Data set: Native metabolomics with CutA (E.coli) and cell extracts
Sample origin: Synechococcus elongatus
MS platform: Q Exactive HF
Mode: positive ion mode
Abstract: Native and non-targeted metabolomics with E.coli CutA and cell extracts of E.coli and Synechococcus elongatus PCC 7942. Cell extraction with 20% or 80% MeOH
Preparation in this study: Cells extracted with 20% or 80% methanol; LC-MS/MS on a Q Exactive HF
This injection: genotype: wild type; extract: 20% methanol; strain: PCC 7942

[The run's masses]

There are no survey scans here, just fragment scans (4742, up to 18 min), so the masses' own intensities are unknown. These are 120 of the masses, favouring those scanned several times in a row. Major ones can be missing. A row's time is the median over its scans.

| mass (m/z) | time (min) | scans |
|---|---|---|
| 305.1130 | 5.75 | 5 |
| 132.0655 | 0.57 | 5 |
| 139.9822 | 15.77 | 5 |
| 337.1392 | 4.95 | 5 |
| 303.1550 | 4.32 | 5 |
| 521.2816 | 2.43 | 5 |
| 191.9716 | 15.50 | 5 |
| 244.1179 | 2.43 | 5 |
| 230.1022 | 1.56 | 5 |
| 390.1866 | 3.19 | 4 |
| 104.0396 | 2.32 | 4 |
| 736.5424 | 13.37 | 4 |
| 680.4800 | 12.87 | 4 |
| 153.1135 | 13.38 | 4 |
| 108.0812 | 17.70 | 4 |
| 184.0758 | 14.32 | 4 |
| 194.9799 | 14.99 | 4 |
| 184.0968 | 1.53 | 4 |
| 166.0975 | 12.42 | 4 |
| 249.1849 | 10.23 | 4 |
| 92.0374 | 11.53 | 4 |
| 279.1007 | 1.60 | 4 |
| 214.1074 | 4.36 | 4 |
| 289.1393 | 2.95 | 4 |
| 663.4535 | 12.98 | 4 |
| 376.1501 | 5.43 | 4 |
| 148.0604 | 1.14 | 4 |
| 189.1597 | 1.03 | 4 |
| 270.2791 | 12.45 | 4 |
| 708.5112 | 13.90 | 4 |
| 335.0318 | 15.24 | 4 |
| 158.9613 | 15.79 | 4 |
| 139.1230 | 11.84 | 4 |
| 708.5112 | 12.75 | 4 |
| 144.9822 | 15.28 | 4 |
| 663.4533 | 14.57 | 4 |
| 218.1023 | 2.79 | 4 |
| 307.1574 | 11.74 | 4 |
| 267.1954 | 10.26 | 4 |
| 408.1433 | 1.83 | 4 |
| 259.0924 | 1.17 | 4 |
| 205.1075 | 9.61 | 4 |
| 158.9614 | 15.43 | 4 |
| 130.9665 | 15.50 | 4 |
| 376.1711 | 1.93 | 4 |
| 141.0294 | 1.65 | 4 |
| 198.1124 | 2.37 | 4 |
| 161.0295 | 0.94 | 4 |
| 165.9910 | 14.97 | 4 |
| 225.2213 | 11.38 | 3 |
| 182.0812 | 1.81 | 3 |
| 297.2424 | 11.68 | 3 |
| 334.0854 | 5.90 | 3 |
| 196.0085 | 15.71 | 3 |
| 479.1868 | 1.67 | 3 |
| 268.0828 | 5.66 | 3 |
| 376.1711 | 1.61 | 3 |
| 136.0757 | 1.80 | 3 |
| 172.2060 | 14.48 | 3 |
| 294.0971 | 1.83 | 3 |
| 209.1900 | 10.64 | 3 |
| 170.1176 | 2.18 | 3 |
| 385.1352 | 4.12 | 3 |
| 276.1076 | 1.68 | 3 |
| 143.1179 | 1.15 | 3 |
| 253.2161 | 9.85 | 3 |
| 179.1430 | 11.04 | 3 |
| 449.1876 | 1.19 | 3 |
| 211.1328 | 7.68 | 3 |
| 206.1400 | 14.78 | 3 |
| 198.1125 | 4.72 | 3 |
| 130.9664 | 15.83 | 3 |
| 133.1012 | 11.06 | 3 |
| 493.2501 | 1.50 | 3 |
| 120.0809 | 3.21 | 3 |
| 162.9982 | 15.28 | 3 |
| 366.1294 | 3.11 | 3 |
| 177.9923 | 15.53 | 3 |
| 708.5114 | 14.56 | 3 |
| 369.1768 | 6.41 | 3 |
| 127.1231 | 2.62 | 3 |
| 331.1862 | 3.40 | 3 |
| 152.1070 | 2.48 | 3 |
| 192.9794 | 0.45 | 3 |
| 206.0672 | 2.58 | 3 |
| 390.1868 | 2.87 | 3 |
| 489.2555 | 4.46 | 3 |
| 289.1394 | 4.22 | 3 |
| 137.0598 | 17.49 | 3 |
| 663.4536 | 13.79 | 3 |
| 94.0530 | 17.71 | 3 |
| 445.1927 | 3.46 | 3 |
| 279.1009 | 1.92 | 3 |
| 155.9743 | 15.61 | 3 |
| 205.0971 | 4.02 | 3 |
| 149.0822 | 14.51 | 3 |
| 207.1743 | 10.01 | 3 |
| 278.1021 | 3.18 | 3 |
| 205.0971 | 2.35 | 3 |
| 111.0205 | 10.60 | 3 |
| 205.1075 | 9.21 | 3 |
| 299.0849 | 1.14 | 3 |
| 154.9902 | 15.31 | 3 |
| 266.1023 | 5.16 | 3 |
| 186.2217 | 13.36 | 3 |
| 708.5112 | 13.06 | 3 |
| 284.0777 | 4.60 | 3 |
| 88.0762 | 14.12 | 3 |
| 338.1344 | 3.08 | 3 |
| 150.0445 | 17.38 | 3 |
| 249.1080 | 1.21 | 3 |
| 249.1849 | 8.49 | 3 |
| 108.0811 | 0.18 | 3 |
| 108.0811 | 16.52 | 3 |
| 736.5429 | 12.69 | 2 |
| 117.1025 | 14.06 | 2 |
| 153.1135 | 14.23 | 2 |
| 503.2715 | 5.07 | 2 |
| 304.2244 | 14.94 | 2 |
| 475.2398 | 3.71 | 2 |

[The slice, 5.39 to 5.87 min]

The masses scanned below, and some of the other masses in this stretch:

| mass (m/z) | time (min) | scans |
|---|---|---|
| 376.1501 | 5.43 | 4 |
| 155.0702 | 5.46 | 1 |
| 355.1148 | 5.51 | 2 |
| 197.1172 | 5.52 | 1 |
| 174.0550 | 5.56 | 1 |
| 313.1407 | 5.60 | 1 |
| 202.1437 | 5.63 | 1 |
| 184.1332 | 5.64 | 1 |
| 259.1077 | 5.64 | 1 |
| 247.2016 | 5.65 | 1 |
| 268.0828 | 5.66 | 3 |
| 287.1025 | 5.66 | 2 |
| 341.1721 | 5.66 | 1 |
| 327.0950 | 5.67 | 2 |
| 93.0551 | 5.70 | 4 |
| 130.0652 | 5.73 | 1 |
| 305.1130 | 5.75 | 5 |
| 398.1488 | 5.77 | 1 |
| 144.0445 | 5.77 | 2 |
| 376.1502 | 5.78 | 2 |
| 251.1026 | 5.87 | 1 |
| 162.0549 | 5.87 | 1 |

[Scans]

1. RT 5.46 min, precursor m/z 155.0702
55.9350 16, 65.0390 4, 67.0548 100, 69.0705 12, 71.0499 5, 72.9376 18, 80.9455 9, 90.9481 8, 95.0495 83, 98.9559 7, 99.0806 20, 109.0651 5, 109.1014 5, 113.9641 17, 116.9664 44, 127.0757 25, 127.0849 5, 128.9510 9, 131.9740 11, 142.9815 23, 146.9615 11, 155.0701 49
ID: Ion C8H11O3+, likely [M+H]+ of C8H10O3; structure open.
Peaks:
  65.0390 = C5H5+ (C3H6O3 lost)
  67.0548 = C5H7+ (C3H4O3 lost)
  69.0705 = C5H9+ (C3H2O3 lost)
  71.0499 = C4H7O+ (C4H4O2 lost)
  95.0495 = C6H7O+ (C2H4O2 lost)
  99.0806 = C6H11O+ (C2O2 lost)
  109.0651 = C7H9O+ (CH2O2 lost)
  127.0757 = C7H11O2+ (CO lost)
  155.0701 = precursor

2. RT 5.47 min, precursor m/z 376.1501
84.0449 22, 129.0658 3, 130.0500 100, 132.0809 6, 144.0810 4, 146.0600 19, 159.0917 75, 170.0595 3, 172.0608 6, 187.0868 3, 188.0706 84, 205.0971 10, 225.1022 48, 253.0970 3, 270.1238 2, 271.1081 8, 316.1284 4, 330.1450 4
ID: Ion C18H22N3O6+, likely [M+H]+ of C18H21N3O6; structure open.
Structure candidates for C18H21N3O6 [M+H]+, most likely first:
  CC(=O)NC(CCC(=O)NC(Cc1c[nH]c2ccccc12)C(=O)O)C(=O)O (in silico): 22%
  none of these: 78%
Peaks:
  84.0449 = C4H6NO+
  130.0500 = C5H8NO3+
  132.0809 = C9H10N+
  146.0600 = C9H8NO+
  159.0917 = C10H11N2+
  172.0608 = C7H10NO4+
  188.0706 = C11H10NO2+
  205.0971 = C11H13N2O2+
  225.1022 = C14H13N2O+
  271.1081 = C15H15N2O3+

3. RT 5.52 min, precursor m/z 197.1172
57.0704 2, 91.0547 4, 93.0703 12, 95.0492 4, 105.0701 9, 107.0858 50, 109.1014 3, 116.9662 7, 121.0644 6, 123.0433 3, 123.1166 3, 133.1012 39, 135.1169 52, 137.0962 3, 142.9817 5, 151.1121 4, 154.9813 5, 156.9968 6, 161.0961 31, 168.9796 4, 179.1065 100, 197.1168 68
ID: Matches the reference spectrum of Loliolide. Formula C11H16O3, ion [M+H]+, structure CC1(C)CC(O)CC2(C)OC(=O)C=C12.
Peaks:
  91.0547 = C7H7+
  93.0703 = C7H9+
  95.0492 = C6H7O+
  105.0701 = C8H9+ (C3H8O3 lost)
  107.0858 = C8H11+ (C3H6O3 lost)
  109.1014 = C8H13+ (C3H4O3 lost)
  121.0644 = C8H9O+ (C3H8O2 lost)
  123.0433 = C7H7O2+ (C4H10O lost)
  123.1166 = C9H15+ (C2H2O3 lost)
  133.1012 = C10H13+ (CH2O2 + H2O lost)
  135.1169 = C10H15+ (CH2O3 lost)
  137.0962 = C9H13O+ (C2H4O2 lost)
  151.1121 = C10H15O+ (CH2O2 lost)
  161.0961 = C11H13O+ (2 H2O lost)
  179.1065 = C11H15O2+ (H2O lost)
  197.1168 = precursor

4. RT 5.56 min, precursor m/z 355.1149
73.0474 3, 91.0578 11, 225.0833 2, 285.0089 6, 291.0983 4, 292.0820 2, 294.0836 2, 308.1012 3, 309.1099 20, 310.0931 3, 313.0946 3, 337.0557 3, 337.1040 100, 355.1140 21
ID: Losses from the precursor: H2O to 337.1040, CH2O2 to 309.1099. Formula candidates: C16H23N2O3S2+ 0.27.

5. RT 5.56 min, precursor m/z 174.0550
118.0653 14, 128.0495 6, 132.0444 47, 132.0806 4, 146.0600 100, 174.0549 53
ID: Composition C10H8NO2+; not identified further.
Peaks:
  118.0653 = C8H8N+ (C2O2 lost)
  128.0495 = C9H6N+ (CH2O2 lost)
  132.0444 = C8H6NO+ (C2H2O lost)
  146.0600 = C9H8NO+ (CO lost)
  174.0549 = precursor

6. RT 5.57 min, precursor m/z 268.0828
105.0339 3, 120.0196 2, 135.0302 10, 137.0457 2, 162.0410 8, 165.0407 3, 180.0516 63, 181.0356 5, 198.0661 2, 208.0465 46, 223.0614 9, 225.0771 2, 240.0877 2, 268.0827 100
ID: Ion C13H10N5O2+, likely [M+H]+ of C13H9N5O2; structure open.
Structure candidates for C13H9N5O2 [M+H]+, most likely first:
  Nc1nc(=O)c2nc(C(=O)c3ccccc3)cnc2[nH]1 (in silico): 14%
  Nc1nc2nc(C(=O)c3ccccc3)cnc2c(=O)[nH]1 (in silico): 8%
  none of these: 78%
Peaks:
  105.0339 = C7H5O+
  135.0302 = C5H3N4O+
  162.0410 = C6H4N5O+
  165.0407 = C6H5N4O2+
  180.0516 = C6H6N5O2+ (C7H4 lost)
  223.0614 = C12H7N4O+ (CH3NO lost)
  268.0827 = precursor

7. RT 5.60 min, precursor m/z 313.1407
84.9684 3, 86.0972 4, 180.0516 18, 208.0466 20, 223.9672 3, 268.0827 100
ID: Losses from the precursor: C2H7N to 268.0827.

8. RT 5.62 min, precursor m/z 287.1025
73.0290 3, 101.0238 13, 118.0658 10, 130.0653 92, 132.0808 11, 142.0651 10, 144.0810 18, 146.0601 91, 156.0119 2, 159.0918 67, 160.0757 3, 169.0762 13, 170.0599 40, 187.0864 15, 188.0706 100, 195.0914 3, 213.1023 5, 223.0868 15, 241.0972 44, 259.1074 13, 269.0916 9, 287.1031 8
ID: 2-(3-carboxypropanoylamino)-3-indol-3-ylpropanoic acid, O=C(O)CCC(=O)NC(Cc1c[nH]c2ccccc12)C(=O)O or a close isomer (C15H16N2O5, [M+H-H2O]+). Class: Carboxylic acids and derivatives.
Structure candidates for C15H16N2O5 [M+H-H2O]+, most likely first:
  2-(3-carboxypropanoylamino)-3-indol-3-ylpropanoic acid, O=C(O)CCC(=O)NC(Cc1c[nH]c2ccccc12)C(=O)O: 41%
  none of these: 59%
Peaks:
  101.0238 = C4H5O3+
  118.0658 = C8H8N+
  130.0653 = C9H8N+
  132.0808 = C9H10N+
  142.0651 = C10H8N+
  144.0810 = C10H10N+
  146.0601 = C9H8NO+
  159.0918 = C10H11N2+
  169.0762 = C11H9N2+
  170.0599 = C11H8NO+
  187.0864 = C11H11N2O+
  188.0706 = C11H10NO2+ (C4H5NO2 lost)
  213.1023 = C13H13N2O+ (C2H2O3 lost)
  223.0868 = C14H11N2O+ (CH2O2 + H2O lost)
  241.0972 = C14H13N2O2+ (CH2O2 lost)
  259.1074 = C14H15N2O3+ (CO lost)
  269.0916 = C15H13N2O3+ (H2O lost)
  287.1031 = precursor

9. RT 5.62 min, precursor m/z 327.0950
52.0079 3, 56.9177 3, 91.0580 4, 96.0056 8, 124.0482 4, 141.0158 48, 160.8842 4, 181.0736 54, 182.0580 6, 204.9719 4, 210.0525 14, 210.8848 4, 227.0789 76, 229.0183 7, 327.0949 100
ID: C15H16N2O5, seen as [M+Na]+. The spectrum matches 2-(3-carboxypropanoylamino)-3-indol-3-ylpropanoic acid, O=C(O)CCC(=O)NC(Cc1c[nH]c2ccccc12)C(=O)O (MSI level 2).
Peaks:
  96.0056 = C2H3NNaO2+
  141.0158 = C4H6NaO4+
  181.0736 = C10H10N2Na+
  182.0580 = C10H9NNaO+
  210.0525 = C11H9NNaO2+
  227.0789 = C11H12N2NaO2+
  327.0949 = precursor

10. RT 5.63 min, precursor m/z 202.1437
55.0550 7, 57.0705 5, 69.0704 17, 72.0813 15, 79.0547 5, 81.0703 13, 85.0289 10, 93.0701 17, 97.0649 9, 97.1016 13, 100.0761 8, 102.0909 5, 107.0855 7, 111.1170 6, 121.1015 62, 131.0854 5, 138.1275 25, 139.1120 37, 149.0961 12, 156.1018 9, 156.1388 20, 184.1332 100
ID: Composition C10H20NO3+; not identified further.
Peaks:
  55.0550 = C4H7+
  57.0705 = C4H9+
  69.0704 = C5H9+
  72.0813 = C4H10N+
  79.0547 = C6H7+
  81.0703 = C6H9+
  85.0289 = C4H5O2+
  93.0701 = C7H9+
  97.0649 = C6H9O+
  97.1016 = C7H13+
  100.0761 = C5H10NO+
  102.0909 = C5H12NO+
  107.0855 = C8H11+
  111.1170 = C8H15+ (C2H5NO3 lost)
  121.1015 = C9H13+
  131.0854 = C10H11+
  138.1275 = C9H16N+ (CH2O2 + H2O lost)
  139.1120 = C9H15O+ (CH5NO2 lost)
  149.0961 = C10H13O+ (2 H2O + NH3 lost)
  156.1018 = C8H14NO2+ (C2H6O lost)
  156.1388 = C9H18NO+ (CH2O2 lost)
  184.1332 = C10H18NO2+ (H2O lost)

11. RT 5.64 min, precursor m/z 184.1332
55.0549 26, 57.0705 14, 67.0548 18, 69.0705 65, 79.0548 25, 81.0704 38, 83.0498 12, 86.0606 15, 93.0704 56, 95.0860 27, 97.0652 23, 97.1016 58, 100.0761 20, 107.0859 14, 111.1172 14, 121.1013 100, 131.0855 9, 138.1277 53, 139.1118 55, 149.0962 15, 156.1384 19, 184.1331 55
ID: Composition C10H18NO2+; not identified further.
Peaks:
  55.0549 = C4H7+
  57.0705 = C4H9+
  67.0548 = C5H7+
  69.0705 = C5H9+
  79.0548 = C6H7+
  81.0704 = C6H9+
  83.0498 = C5H7O+
  86.0606 = C4H8NO+ (C6H10O lost)
  93.0704 = C7H9+ (C3H9NO2 lost)
  95.0860 = C7H11+ (C3H7NO2 lost)
  97.0652 = C6H9O+ (C4H9NO lost)
  97.1016 = C7H13+ (C3H5NO2 lost)
  100.0761 = C5H10NO+ (C5H8O lost)
  107.0859 = C8H11+ (C2H7NO2 lost)
  111.1172 = C8H15+ (C2H3NO2 lost)
  121.1013 = C9H13+ (CH5NO2 lost)
  131.0855 = C10H11+ (2 H2O + NH3 lost)
  138.1277 = C9H16N+ (CH2O2 lost)
  139.1118 = C9H15O+ (CH3NO lost)
  149.0962 = C10H13O+ (H2O + NH3 lost)
  156.1384 = C9H18NO+ (CO lost)
  184.1331 = precursor

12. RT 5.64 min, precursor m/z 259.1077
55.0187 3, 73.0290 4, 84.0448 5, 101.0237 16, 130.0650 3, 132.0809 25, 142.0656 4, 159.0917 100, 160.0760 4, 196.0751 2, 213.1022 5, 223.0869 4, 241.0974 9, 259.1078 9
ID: Composition C14H15N2O3+; not identified further.
Peaks:
  73.0290 = C3H5O2+
  84.0448 = C4H6NO+
  101.0237 = C4H5O3+
  132.0809 = C9H10N+
  142.0656 = C10H8N+
  159.0917 = C10H11N2+
  213.1022 = C13H13N2O+ (CH2O2 lost)
  223.0869 = C14H11N2O+ (2 H2O lost)
  241.0974 = C14H13N2O2+ (H2O lost)
  259.1078 = precursor

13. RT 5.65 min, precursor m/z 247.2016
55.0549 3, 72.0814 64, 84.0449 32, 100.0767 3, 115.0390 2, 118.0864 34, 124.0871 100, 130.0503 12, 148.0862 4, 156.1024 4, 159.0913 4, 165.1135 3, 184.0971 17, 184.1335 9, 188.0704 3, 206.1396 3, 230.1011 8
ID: Fragments with one fitting formula: 118.0864 C5H12NO2+.

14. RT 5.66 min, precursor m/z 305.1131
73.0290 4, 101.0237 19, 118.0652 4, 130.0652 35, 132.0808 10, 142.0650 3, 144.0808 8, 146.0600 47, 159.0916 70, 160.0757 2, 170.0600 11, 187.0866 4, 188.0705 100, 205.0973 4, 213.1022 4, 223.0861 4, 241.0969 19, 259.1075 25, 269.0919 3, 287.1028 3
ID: C15H16N2O5, seen as [M+H]+. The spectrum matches 2-(3-carboxypropanoylamino)-3-indol-3-ylpropanoic acid, O=C(O)CCC(=O)NC(Cc1c[nH]c2ccccc12)C(=O)O (MSI level 2).
Peaks:
  73.0290 = C3H5O2+
  101.0237 = C4H5O3+ from *C(=O)CCC(=O)O
  118.0652 = C8H8N+ from *c1c[nH]c2ccccc12
  130.0652 = C9H8N+ indolylmethyl (quinolinium)
  132.0808 = C9H10N+ from *Cc1c[nH]c2ccccc12
  142.0650 = C10H8N+
  144.0808 = C10H10N+
  146.0600 = C9H8NO+
  159.0916 = C10H11N2+ tryptophan immonium
  160.0757 = C10H10NO+
  170.0600 = C11H8NO+
  187.0866 = C11H11N2O+
  188.0705 = C11H10NO2+ from *C(Cc1c[nH]c2ccccc12)C(=O)O
  205.0973 = C11H13N2O2+ from *NC(Cc1c[nH]c2ccccc12)C(=O)O
  213.1022 = C13H13N2O+ (C2H4O4 lost)
  223.0861 = C14H11N2O+
  241.0969 = C14H13N2O2+ (CH2O2 + H2O lost)
  259.1075 = C14H15N2O3+ (CH2O2 lost)
  269.0919 = C15H13N2O3+ (2 H2O lost)
  287.1028 = C15H15N2O4+ (H2O lost)

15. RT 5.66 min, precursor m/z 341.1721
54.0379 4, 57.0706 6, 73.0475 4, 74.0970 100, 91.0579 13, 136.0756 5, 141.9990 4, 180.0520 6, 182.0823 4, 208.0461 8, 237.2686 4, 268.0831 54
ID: Fragments with one fitting formula: 136.0756 C8H10NO+, 74.0970 C4H12N+.

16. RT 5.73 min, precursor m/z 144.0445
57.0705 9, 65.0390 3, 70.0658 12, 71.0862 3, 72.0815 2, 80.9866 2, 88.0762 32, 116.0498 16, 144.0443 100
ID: Composition C9H6NO+; not identified further.

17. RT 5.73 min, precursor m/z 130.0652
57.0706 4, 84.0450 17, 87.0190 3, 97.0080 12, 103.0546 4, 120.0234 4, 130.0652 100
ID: Tentative composition C9H8N+.

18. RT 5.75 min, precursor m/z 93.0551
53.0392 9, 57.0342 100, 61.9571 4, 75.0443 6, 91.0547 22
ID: Losses from the precursor: 2 H2O to 57.0342. Fragments with one fitting formula: 75.0443 C3H7O2+.

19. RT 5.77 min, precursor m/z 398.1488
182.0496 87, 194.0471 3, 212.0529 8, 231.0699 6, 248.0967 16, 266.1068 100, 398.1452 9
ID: [M+H]+ of C16H23N5O5S, probably 2-Methylthioribosyl-trans-zeatin, CSc1nc(NCC=C(C)CO)c2ncn(C3OC(CO)C(O)C3O)c2n1.
Structure candidates for C16H23N5O5S [M+H]+, most likely first:
  2-Methylthioribosyl-trans-zeatin, CSc1nc(NCC=C(C)CO)c2ncn(C3OC(CO)C(O)C3O)c2n1: 71%
  none of these: 29%
Peaks:
  182.0496 = C6H8N5S+
  212.0529 = C13H10NS+
  231.0699 = C11H11N4S+
  248.0967 = C11H14N5S+
  266.1068 = C11H16N5OS+ from *n1cnc2c(NCC=C(C)CO)nc(SC)nc21
  398.1452 = precursor

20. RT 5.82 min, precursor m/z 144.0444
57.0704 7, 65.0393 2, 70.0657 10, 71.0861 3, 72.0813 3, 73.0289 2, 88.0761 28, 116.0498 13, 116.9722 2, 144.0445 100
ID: Composition C9H6NO+; not identified further.

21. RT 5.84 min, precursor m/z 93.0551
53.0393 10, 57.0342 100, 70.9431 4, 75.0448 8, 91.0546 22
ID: Losses from the precursor: 2 H2O to 57.0342.

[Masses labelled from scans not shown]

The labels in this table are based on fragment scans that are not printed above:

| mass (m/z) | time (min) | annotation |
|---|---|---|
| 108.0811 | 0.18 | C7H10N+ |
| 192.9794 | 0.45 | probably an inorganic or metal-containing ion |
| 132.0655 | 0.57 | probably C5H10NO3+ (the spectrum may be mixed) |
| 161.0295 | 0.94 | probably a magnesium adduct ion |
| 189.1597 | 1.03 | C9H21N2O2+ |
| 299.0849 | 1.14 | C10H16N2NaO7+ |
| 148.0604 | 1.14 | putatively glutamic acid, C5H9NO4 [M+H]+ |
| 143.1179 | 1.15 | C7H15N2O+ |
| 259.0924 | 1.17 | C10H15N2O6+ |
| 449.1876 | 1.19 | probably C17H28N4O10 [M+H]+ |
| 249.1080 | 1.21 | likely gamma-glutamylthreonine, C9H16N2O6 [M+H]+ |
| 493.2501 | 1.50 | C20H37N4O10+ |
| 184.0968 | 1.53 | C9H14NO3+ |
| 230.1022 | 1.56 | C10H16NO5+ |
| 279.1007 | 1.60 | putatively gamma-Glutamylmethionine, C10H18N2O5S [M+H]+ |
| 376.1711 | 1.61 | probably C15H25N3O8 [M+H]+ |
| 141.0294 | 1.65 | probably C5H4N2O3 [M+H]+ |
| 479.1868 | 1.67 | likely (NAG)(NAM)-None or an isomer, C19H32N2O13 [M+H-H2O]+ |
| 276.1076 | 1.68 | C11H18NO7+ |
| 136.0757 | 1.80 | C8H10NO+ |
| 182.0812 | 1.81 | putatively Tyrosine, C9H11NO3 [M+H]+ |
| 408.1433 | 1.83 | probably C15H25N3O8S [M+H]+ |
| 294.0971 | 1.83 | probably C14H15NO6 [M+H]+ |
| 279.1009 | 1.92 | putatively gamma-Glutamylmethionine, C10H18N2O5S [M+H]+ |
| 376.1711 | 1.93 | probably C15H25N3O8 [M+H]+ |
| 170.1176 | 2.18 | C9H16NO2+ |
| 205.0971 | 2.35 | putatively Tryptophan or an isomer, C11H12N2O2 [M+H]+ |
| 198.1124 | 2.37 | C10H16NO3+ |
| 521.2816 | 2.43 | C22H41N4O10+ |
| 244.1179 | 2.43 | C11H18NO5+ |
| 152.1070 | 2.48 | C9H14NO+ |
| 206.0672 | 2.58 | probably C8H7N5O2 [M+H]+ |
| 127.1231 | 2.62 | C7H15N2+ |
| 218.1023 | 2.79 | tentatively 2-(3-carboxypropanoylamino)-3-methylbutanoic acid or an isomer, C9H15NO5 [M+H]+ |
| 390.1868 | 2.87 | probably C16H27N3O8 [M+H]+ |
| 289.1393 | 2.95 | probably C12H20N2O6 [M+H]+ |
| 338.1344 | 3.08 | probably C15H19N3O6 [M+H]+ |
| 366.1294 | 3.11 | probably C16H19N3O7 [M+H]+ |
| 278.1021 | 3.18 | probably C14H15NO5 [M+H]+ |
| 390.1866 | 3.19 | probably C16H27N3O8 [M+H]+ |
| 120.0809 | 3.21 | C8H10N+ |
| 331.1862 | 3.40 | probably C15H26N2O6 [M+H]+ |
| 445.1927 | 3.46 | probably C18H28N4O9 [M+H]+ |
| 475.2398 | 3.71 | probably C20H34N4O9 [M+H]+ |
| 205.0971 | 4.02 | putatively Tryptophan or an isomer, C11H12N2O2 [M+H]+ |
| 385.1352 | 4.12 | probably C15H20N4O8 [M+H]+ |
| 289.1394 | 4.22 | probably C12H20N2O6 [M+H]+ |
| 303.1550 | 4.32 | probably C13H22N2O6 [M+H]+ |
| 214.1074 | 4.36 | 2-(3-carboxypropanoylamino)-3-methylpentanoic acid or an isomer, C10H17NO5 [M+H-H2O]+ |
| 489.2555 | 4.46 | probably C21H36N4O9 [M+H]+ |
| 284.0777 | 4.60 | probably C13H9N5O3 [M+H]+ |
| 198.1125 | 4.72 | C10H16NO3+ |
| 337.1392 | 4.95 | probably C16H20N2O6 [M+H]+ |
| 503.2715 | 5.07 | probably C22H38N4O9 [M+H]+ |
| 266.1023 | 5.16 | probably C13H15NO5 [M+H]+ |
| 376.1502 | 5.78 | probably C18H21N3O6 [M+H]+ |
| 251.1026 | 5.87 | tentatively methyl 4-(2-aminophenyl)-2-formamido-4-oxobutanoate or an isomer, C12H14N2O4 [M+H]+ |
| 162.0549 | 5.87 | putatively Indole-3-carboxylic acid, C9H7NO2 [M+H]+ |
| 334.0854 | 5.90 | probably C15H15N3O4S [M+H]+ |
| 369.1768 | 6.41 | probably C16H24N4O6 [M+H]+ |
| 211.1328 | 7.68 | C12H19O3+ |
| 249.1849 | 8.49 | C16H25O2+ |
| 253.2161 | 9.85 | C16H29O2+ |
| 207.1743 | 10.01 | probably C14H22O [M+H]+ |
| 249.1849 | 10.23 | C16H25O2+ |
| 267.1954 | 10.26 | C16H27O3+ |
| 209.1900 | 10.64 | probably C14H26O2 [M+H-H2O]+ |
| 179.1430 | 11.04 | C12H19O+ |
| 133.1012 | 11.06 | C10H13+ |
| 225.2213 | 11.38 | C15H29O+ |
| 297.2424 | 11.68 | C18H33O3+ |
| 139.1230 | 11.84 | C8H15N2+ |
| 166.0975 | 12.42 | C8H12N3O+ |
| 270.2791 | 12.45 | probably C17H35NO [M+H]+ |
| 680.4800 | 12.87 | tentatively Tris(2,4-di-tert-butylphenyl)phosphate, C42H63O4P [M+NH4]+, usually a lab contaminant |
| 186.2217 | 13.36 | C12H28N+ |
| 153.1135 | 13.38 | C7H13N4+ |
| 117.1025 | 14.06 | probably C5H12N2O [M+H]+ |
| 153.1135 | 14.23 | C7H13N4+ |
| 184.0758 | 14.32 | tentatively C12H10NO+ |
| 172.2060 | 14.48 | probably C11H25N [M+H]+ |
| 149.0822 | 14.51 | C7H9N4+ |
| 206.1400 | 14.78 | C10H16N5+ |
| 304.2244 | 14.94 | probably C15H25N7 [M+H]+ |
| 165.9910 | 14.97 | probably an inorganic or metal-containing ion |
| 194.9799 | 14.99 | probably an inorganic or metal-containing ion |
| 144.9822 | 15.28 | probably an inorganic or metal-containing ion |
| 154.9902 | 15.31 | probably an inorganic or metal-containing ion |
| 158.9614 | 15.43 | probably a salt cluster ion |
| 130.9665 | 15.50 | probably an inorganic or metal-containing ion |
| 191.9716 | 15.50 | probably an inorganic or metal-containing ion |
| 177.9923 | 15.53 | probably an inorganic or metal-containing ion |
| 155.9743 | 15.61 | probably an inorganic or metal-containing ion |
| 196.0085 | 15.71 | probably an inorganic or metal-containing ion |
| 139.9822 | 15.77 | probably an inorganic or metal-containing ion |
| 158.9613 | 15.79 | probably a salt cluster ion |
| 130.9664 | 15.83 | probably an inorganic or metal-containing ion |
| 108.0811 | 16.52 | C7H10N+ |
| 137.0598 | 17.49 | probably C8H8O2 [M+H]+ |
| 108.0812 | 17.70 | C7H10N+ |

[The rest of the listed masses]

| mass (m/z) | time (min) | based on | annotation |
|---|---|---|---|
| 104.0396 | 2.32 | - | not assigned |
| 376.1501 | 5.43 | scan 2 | probably C18H21N3O6 [M+H]+ |
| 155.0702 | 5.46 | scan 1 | probably C8H10O3 [M+H]+ |
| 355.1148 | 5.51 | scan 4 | not assigned |
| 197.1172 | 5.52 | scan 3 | putatively Loliolide, C11H16O3 [M+H]+ |
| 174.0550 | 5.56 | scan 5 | C10H8NO2+ |
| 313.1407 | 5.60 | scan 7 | not assigned |
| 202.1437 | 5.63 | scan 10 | C10H20NO3+ |
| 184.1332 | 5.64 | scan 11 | C10H18NO2+ |
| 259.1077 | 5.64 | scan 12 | C14H15N2O3+ |
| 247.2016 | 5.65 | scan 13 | not assigned |
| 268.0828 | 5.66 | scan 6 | probably C13H9N5O2 [M+H]+ |
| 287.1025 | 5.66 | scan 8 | 2-(3-carboxypropanoylamino)-3-indol-3-ylpropanoic acid or an isomer, C15H16N2O5 [M+H-H2O]+ |
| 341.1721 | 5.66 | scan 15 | not assigned |
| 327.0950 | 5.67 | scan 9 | putatively 2-(3-carboxypropanoylamino)-3-indol-3-ylpropanoic acid, C15H16N2O5 [M+Na]+ |
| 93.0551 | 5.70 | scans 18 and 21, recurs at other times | not assigned (perhaps background, or a peak's tail) |
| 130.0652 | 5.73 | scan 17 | tentatively C9H8N+ |
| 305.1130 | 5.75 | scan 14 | putatively 2-(3-carboxypropanoylamino)-3-indol-3-ylpropanoic acid, C15H16N2O5 [M+H]+ |
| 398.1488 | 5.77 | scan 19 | likely 2-Methylthioribosyl-trans-zeatin, C16H23N5O5S [M+H]+ |
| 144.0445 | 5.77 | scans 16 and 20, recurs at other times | probably C9H6NO+ (perhaps background, or a peak's tail) |
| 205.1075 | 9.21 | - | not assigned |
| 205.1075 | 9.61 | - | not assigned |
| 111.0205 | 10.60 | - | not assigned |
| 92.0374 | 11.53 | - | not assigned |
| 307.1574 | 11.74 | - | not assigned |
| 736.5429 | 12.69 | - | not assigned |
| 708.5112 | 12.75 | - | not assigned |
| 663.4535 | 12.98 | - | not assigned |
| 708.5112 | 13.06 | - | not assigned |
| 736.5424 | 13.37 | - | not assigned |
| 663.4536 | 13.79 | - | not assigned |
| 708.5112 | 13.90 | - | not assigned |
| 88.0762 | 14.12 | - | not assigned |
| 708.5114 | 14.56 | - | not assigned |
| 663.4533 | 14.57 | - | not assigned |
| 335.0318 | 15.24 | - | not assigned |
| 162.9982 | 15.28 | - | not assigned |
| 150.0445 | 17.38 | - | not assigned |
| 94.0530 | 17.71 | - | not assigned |